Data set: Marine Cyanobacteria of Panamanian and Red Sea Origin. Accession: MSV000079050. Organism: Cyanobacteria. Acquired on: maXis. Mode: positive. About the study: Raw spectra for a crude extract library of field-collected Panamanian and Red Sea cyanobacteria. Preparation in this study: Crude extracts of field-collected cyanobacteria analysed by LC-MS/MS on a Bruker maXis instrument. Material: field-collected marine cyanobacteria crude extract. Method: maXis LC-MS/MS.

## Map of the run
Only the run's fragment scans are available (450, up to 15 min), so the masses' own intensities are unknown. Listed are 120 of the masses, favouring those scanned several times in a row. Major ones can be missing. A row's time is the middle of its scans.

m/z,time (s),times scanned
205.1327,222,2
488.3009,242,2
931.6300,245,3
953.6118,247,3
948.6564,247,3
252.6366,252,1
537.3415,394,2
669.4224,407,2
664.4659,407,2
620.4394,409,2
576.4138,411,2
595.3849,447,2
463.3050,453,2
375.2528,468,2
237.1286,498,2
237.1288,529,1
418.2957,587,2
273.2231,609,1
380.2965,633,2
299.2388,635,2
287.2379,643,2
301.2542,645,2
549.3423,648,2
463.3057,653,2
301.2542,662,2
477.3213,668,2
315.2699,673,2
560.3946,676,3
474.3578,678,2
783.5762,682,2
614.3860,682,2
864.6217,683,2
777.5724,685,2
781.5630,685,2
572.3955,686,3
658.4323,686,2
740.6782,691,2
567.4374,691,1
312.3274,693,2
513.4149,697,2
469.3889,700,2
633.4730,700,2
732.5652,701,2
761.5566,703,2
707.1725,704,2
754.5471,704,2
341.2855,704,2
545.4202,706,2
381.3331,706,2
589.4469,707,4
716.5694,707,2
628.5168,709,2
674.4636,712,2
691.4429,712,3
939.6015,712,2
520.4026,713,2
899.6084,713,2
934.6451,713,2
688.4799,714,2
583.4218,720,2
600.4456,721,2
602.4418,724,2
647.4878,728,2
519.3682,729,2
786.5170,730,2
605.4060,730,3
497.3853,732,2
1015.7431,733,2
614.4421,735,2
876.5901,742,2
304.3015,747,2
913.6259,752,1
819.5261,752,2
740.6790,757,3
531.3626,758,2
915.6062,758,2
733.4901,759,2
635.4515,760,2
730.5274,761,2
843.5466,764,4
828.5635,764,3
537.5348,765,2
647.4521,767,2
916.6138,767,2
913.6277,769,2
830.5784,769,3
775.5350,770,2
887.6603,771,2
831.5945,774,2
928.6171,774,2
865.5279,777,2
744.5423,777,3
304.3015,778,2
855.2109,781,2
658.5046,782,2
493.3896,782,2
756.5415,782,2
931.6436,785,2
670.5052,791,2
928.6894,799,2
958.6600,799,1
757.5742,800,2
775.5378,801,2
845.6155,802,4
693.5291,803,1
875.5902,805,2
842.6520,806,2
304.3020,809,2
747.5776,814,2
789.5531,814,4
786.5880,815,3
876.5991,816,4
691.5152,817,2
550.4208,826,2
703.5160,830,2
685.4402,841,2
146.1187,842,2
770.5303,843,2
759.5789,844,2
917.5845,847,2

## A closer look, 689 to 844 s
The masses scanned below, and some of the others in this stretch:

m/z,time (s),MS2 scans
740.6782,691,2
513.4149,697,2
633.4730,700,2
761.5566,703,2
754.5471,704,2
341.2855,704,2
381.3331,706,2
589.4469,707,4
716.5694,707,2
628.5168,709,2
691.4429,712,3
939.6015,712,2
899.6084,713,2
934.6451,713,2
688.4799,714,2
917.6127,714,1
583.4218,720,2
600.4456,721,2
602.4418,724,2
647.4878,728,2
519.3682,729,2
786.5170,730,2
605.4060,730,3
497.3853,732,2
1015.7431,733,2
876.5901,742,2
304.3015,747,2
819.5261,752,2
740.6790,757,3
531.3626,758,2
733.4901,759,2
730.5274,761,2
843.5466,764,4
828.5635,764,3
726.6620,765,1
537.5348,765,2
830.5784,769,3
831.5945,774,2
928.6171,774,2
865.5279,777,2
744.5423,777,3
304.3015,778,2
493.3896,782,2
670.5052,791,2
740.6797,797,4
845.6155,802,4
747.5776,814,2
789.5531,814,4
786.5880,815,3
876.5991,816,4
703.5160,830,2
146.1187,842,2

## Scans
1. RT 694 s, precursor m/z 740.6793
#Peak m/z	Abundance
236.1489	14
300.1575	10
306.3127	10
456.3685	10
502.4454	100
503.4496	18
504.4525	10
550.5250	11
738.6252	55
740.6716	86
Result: Tentative composition C45H90NO6+. Estimated probability 0.86.
Peak assignments: 236.1489 C10H22NO5+; 306.3127 C21H40N+; 456.3685 C26H50NO5+; 502.4454 C29H60NO5+; 550.5250 C35H68NO3+; 740.6716 C45H90NO6+ (precursor)

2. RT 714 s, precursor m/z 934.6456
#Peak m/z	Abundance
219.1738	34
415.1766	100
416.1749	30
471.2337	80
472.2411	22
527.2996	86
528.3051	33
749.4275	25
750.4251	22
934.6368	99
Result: Tentative composition C56H88NO10+. Another ion of the same compound would help confirm this. Estimated probability 0.79.
Peak assignments: 219.1738 C15H23O+; 415.1766 C23H27O7+; 416.1749 C22H26NO7+; 527.2996 C31H43O7+; 749.4275 C44H61O10+; 750.4251 C43H60NO10+; 934.6368 C56H88NO10+ (precursor)

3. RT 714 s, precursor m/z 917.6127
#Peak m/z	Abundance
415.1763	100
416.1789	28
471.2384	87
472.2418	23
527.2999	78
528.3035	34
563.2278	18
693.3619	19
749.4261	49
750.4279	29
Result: Tentatively CC(C)(C)c1cc(CCC(=O)OCC(CO)(COC(=O)CCc2cc(C(C)(C)C)c(O)c(C(C)(C)C)c2)COC(=O)CCc2cc(C(C)(C)C)c(O)c(C(C)(C)C)c2)cc(C(C)(C)C)c1O (C56H84O10, [M+H]+). Estimated probability 0.65.
Chance of each structure for C56H84O10 [M+H]+: CC(C)(C)c1cc(CCC(=O)OCC(CO)(COC(=O)CCc2cc(C(C)(C)C)c(O)c(C(C)(C)C)c2)COC(=O)CCc2cc(C(C)(C)C)c(O)c(C(C)(C)C)c2)cc(C(C)(C)C)c1O: 0.65; something else: 0.35
Peak assignments: 415.1763 C23H27O7+; 471.2384 C27H35O7+; 527.2999 C31H43O7+; 563.2278 C32H35O9+; 693.3619 C40H53O10+; 749.4261 C44H61O10+

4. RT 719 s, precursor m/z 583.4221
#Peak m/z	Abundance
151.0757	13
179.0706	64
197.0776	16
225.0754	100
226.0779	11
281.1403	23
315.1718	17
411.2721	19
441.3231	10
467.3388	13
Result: Tentative composition C33H59O8+. Another ion of the same compound would help confirm this. Estimated probability 0.68.
Peak assignments: 151.0757 C9H11O2+; 179.0706 C10H11O3+; 225.0754 C11H13O5+; 281.1403 C15H21O5+; 315.1718 C23H23O+; 411.2721 C23H39O6+; 441.3231 C25H45O6+; 467.3388 C27H47O6+

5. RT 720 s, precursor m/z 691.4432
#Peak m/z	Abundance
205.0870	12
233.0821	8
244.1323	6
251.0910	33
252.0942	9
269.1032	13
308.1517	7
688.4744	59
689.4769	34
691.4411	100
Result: Tentative composition C37H64NaO10+.

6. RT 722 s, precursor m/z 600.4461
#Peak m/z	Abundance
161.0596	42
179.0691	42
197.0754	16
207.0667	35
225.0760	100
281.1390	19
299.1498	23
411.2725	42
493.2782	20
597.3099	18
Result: Tentative composition C33H62NO8+. Another ion of the same compound would help confirm this. Estimated probability 0.67.
Peak assignments: 161.0596 C10H9O2+; 179.0691 C10H11O3+; 207.0667 C11H11O4+; 225.0760 C11H13O5+; 281.1390 C15H21O5+; 299.1498 C15H23O6+; 411.2725 C23H39O6+

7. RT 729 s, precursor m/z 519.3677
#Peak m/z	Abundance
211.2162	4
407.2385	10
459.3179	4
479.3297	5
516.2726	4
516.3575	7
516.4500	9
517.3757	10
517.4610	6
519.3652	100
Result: Tentative composition C29H52NaO6+. A better scan would help confirm this.

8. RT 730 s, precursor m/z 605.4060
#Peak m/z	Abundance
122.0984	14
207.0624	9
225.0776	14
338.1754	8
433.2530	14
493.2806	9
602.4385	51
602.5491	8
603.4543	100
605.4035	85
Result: Tentative composition C33H58NaO8+. A better scan would help confirm this. Some main peaks are unassigned, so the spectrum may be mixed.

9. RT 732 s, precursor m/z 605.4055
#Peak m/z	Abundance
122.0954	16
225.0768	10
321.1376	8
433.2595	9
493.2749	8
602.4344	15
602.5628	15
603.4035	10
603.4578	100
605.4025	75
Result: Tentative composition C33H58NaO8+. A better scan would help confirm this.

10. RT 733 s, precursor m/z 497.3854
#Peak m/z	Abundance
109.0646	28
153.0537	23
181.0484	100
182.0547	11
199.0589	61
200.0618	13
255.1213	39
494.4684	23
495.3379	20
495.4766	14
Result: Ion C29H53O6+, likely [M+H]+ of C29H52O6; structure open. A better scan would help confirm this. Estimated probability 0.76.
Peak assignments: 109.0646 C7H9O+; 153.0537 C8H9O3+; 181.0484 C9H9O4+; 199.0589 C9H11O5+; 255.1213 C13H19O5+

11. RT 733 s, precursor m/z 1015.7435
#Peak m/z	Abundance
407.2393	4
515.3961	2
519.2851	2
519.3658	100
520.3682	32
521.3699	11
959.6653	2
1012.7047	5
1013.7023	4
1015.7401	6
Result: Comes out with scan 10, and the two masses fit one molecule, C29H52O6, as [M+H]+ there and [2M+Na]+ here. So this ion is probably C58H104NaO12+.

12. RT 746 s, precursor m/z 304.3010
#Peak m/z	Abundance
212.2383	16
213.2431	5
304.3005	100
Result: Tentatively Benzododecinium, CCCCCCCCCCCC[N+](C)(C)Cc1ccccc1 or a related isomer (C21H38N, [M]+). Estimated probability 0.52.
Peak assignments: 212.2383 C14H30N+ (loss of C7H8); 304.3005 C21H38N+ (precursor)

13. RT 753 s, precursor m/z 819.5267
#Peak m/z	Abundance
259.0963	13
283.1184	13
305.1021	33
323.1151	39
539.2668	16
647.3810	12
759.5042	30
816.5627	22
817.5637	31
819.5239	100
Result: Ion C44H76NaO12+, likely [M+Na]+ of C44H76O12; structure open. Estimated probability 0.73.
Peak assignments: 323.1151 C16H19O7+; 647.3810 C34H56NaO10+; 819.5239 C44H76NaO12+ (precursor)

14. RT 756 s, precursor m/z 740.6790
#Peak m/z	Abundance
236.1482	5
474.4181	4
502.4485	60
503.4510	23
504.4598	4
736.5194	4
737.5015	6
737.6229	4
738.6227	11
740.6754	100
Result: Tentative composition C45H90NO6+. Estimated probability 0.86.
Peak assignments: 236.1482 C10H22NO5+; 474.4181 C27H56NO5+; 502.4485 C29H60NO5+; 504.4598 C29H62NO5+; 740.6754 C45H90NO6+ (precursor)

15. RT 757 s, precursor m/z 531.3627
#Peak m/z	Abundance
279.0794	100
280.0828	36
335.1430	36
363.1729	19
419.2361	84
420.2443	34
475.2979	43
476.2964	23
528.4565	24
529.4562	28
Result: Ion C32H52O4P+, likely [M+H]+ of C32H51O4P; structure open. Estimated probability 0.94.
Chance of each structure for C32H51O4P [M+H]+: CCOP(=O)(Oc1c(C(C)(C)C)cc(C)cc1C(C)(C)C)Oc1c(C(C)(C)C)cc(C)cc1C(C)(C)C (in silico): 0.09; bis(2,4-ditert-butyl-6-methylphenyl) ethyl phosphate, CCOP(=O)(Oc1c(C)cc(C(C)(C)C)cc1C(C)(C)C)Oc1c(C)cc(C(C)(C)C)cc1C(C)(C)C: 0.08; something else: 0.83
Peak assignments: 335.1430 C18H24O4P+; 363.1729 C20H28O4P+; 419.2361 C24H36O4P+; 475.2979 C28H44O4P+ (loss of C4H8)

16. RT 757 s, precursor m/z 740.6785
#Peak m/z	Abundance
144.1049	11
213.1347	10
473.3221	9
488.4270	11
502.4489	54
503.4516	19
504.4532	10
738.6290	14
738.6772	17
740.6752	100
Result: Tentative composition C45H90NO6+. A better scan would help confirm this. Estimated probability 0.84.
Peak assignments: 488.4270 C28H58NO5+; 502.4489 C29H60NO5+; 740.6752 C45H90NO6+ (precursor)

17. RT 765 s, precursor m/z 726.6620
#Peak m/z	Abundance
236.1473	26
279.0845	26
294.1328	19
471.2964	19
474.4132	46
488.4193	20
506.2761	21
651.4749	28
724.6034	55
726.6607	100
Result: Tentative composition C44H88NO6+. Some main peaks are unassigned, so the spectrum may be mixed.

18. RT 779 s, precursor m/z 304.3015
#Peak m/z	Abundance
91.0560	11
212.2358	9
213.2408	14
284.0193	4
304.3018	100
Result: Ion formula C21H38N+; adduct and structure open. Estimated probability 0.99.
Peak assignments: 91.0560 C7H7+; 212.2358 C14H30N+ (loss of C7H8); 304.3018 C21H38N+ (precursor)

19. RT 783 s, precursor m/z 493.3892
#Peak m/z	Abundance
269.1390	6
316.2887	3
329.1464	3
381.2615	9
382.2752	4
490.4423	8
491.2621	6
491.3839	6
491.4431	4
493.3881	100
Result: Tentative composition C28H54NaO5+. A better scan would help confirm this.

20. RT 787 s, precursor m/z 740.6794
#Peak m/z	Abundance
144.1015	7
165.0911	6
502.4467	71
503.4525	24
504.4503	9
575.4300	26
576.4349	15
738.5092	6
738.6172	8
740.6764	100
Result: Tentative composition C45H90NO6+. Estimated probability 0.57.
Peak assignments: 144.1015 C7H14NO2+; 165.0911 C10H13O2+; 502.4467 C29H60NO5+; 740.6764 C45H90NO6+ (precursor)

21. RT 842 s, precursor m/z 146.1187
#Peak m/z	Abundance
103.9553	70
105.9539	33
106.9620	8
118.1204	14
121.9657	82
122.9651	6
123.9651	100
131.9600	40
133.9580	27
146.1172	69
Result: Likely inorganic or metal-containing ion. Estimated probability 0.80.

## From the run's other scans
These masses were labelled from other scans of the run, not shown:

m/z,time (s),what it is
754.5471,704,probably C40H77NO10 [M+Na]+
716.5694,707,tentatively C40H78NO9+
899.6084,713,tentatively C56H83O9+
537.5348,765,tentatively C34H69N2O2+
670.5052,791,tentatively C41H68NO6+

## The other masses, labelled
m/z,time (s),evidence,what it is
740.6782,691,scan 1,tentatively C45H90NO6+
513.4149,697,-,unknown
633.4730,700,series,"probably a PEG-type polymer or detergent, one of a series 44.026 Da apart in neutral mass"
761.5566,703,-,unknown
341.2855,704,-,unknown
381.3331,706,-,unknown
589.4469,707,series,"probably a PEG-type polymer or detergent, one of a series 44.026 Da apart in neutral mass"
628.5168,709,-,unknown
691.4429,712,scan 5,tentatively C37H64NaO10+
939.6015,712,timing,"probably [M+Na]+ of the molecule that gives 917.6127 (C56H84O10), usually a lab contaminant"
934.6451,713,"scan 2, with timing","probably [M+NH4]+ of the molecule that gives 917.6127 (C56H84O10), usually a lab contaminant"
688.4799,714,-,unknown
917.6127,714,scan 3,"tentatively CC(C)(C)c1cc(CCC(=O)OCC(CO)(COC(=O)CCc2cc(C(C)(C)C)c(O)c(C(C)(C)C)c2)COC(=O)CCc2cc(C(C)(C)C)c(O)c(C(C)(C)C)c2)cc(C(C)(C)C)c1O, C56H84O10 [M+H]+, usually a lab contaminant"
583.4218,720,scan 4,tentatively C33H59O8+
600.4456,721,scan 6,tentatively C33H62NO8+
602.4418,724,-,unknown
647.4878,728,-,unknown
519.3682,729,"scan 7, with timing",probably [M+Na]+ of the molecule that gives 497.3853 (C29H52O6)
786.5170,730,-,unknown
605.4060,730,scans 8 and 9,tentatively C33H58NaO8+ (the spectrum may be mixed)
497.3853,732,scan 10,probably C29H52O6 [M+H]+
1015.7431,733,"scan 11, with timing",probably [2M+Na]+ of the molecule that gives 497.3853 (C29H52O6)
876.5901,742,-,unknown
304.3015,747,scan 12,"tentatively Benzododecinium or an isomer, C21H38N [M]+, usually a lab contaminant"
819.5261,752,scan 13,probably C44H76O12 [M+Na]+
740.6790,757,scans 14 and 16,tentatively C45H90NO6+
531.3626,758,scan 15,probably C32H51O4P [M+H]+
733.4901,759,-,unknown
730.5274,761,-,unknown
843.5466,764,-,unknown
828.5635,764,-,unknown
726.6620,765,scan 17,tentatively C44H88NO6+ (the spectrum may be mixed)
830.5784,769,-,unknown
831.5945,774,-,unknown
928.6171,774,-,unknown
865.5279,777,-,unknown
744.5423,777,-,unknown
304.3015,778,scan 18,C21H38N+
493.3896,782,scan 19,tentatively C28H54NaO5+
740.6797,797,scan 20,tentatively C45H90NO6+
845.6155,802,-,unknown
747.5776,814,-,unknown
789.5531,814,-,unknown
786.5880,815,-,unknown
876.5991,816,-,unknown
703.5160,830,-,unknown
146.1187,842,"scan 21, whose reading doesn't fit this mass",unknown

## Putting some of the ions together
- At 714 s, 3 masses probably come from one molecule, tentatively CC(C)(C)c1cc(CCC(=O)OCC(CO)(COC(=O)CCc2cc(C(C)(C)C)c(O)c(C(C)(C)C)c2)COC(=O)CCc2cc(C(C)(C)C)c(O)c(C(C)(C)C)c2)cc(C(C)(C)C)c1O (C56H84O10), usually a lab contaminant: 917.6127 [M+H]+, 939.6015 [M+Na]+ and 934.6451 [M+NH4]+.
- At 732 s, 3 masses probably come from one molecule, C29H52O6: 497.3853 [M+H]+, 519.3682 [M+Na]+ and 1015.7431 [2M+Na]+.